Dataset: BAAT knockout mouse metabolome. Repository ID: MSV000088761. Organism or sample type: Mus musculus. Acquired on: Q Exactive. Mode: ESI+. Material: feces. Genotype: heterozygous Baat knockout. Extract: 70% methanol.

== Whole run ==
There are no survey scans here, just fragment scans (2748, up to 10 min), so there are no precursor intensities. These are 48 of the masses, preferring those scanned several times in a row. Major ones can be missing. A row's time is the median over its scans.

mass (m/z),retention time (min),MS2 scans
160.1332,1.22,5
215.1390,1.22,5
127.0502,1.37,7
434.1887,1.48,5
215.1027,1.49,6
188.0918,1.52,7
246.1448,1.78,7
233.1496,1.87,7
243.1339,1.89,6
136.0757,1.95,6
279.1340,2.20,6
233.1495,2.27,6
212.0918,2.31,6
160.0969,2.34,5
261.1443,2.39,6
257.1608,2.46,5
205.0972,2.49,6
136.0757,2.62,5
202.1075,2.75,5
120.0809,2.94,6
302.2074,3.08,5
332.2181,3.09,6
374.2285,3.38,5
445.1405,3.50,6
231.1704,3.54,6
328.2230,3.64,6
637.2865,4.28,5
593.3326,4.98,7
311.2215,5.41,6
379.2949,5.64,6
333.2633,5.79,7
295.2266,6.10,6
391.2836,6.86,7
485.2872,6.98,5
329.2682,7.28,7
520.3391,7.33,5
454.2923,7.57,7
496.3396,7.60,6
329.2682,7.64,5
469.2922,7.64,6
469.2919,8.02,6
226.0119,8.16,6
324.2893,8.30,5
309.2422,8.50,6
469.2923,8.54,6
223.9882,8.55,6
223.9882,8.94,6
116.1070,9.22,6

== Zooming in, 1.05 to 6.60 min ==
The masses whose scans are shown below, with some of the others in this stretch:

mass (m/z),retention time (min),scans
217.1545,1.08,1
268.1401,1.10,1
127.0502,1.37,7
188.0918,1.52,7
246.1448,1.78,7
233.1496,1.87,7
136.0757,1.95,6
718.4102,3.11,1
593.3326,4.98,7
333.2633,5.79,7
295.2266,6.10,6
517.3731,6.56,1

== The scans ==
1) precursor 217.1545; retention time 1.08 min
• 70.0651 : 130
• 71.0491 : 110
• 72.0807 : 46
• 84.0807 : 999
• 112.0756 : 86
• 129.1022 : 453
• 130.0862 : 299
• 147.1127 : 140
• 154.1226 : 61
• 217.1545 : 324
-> Ion C10H21N2O3+, likely [M+H]+ of C10H20N2O3; structure open. Class: Carboxylic acids and derivatives.
Peak formulas, by exact mass:
  70.0651 C4H8N+
  71.0491 C4H7O+
  72.0807 C4H10N+
  84.0807 C5H10N+
  112.0756 C6H10NO+
  129.1022 C6H13N2O+
  130.0862 C6H12NO2+
  147.1127 C6H15N2O2+
  154.1226 C9H16NO+
  217.1545 precursor
Possible structures for C10H20N2O3 [M+H]+ (probability):
  Lys-C4:0, CCCC(=O)NC(CCCCN)C(=O)O, p=0.12
  none of these, p=0.88

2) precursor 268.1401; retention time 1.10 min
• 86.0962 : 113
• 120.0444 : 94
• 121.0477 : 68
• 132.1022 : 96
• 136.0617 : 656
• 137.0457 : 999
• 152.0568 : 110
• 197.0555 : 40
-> Ion C11H18N5O3+, likely [M+H]+ of C11H17N5O3; structure open. Class: Carboxylic acids and derivatives.
Peak formulas, by exact mass:
  86.0962 C5H12N+
  120.0444 C7H6NO+
  132.1022 C6H14NO2+
  136.0617 C5H6N5+
  137.0457 C5H5N4O+
  152.0568 C5H6N5O+

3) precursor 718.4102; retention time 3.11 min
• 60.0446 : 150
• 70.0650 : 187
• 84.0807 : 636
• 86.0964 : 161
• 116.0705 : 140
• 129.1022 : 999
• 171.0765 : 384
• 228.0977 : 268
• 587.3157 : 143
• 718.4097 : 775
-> Fragments with one fitting formula: 171.0765 C7H11N2O3+, 129.1022 C6H13N2O+, 116.0705 C5H10NO2+, 86.0964 C5H12N+, 84.0807 C5H10N+, 70.0650 C4H8N+, 60.0446 C2H6NO+. Often a marker: 86.0964 (leucine or isoleucine immonium), 84.0807 (lysine or pipecolate immonium), 70.0650 (proline immonium); isomers are possible.

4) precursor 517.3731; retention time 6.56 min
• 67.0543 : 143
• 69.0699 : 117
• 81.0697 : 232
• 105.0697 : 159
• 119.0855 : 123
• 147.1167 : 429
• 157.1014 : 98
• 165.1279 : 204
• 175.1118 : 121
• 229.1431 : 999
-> Ion C28H53O8+, likely [M+H]+ of C28H52O8; structure open.
Peak formulas, by exact mass:
  67.0543 C5H7+
  69.0699 C5H9+
  81.0697 C6H9+
  105.0697 C8H9+
  119.0855 C9H11+
  147.1167 C11H15+
  157.1014 C12H13+
  165.1279 C11H17O+
  175.1118 C12H15O+
  229.1431 C12H21O4+

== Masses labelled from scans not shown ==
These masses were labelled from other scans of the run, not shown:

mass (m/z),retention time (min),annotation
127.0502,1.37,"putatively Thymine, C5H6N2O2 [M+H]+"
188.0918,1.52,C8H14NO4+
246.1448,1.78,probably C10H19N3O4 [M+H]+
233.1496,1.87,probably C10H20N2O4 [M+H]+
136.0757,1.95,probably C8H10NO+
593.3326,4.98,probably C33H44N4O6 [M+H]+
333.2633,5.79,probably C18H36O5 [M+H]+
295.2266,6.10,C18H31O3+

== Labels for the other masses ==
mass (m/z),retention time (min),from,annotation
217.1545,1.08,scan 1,probably C10H20N2O3 [M+H]+
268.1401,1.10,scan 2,probably C11H17N5O3 [M+H]+
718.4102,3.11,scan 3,unknown
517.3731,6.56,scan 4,probably C28H52O8 [M+H]+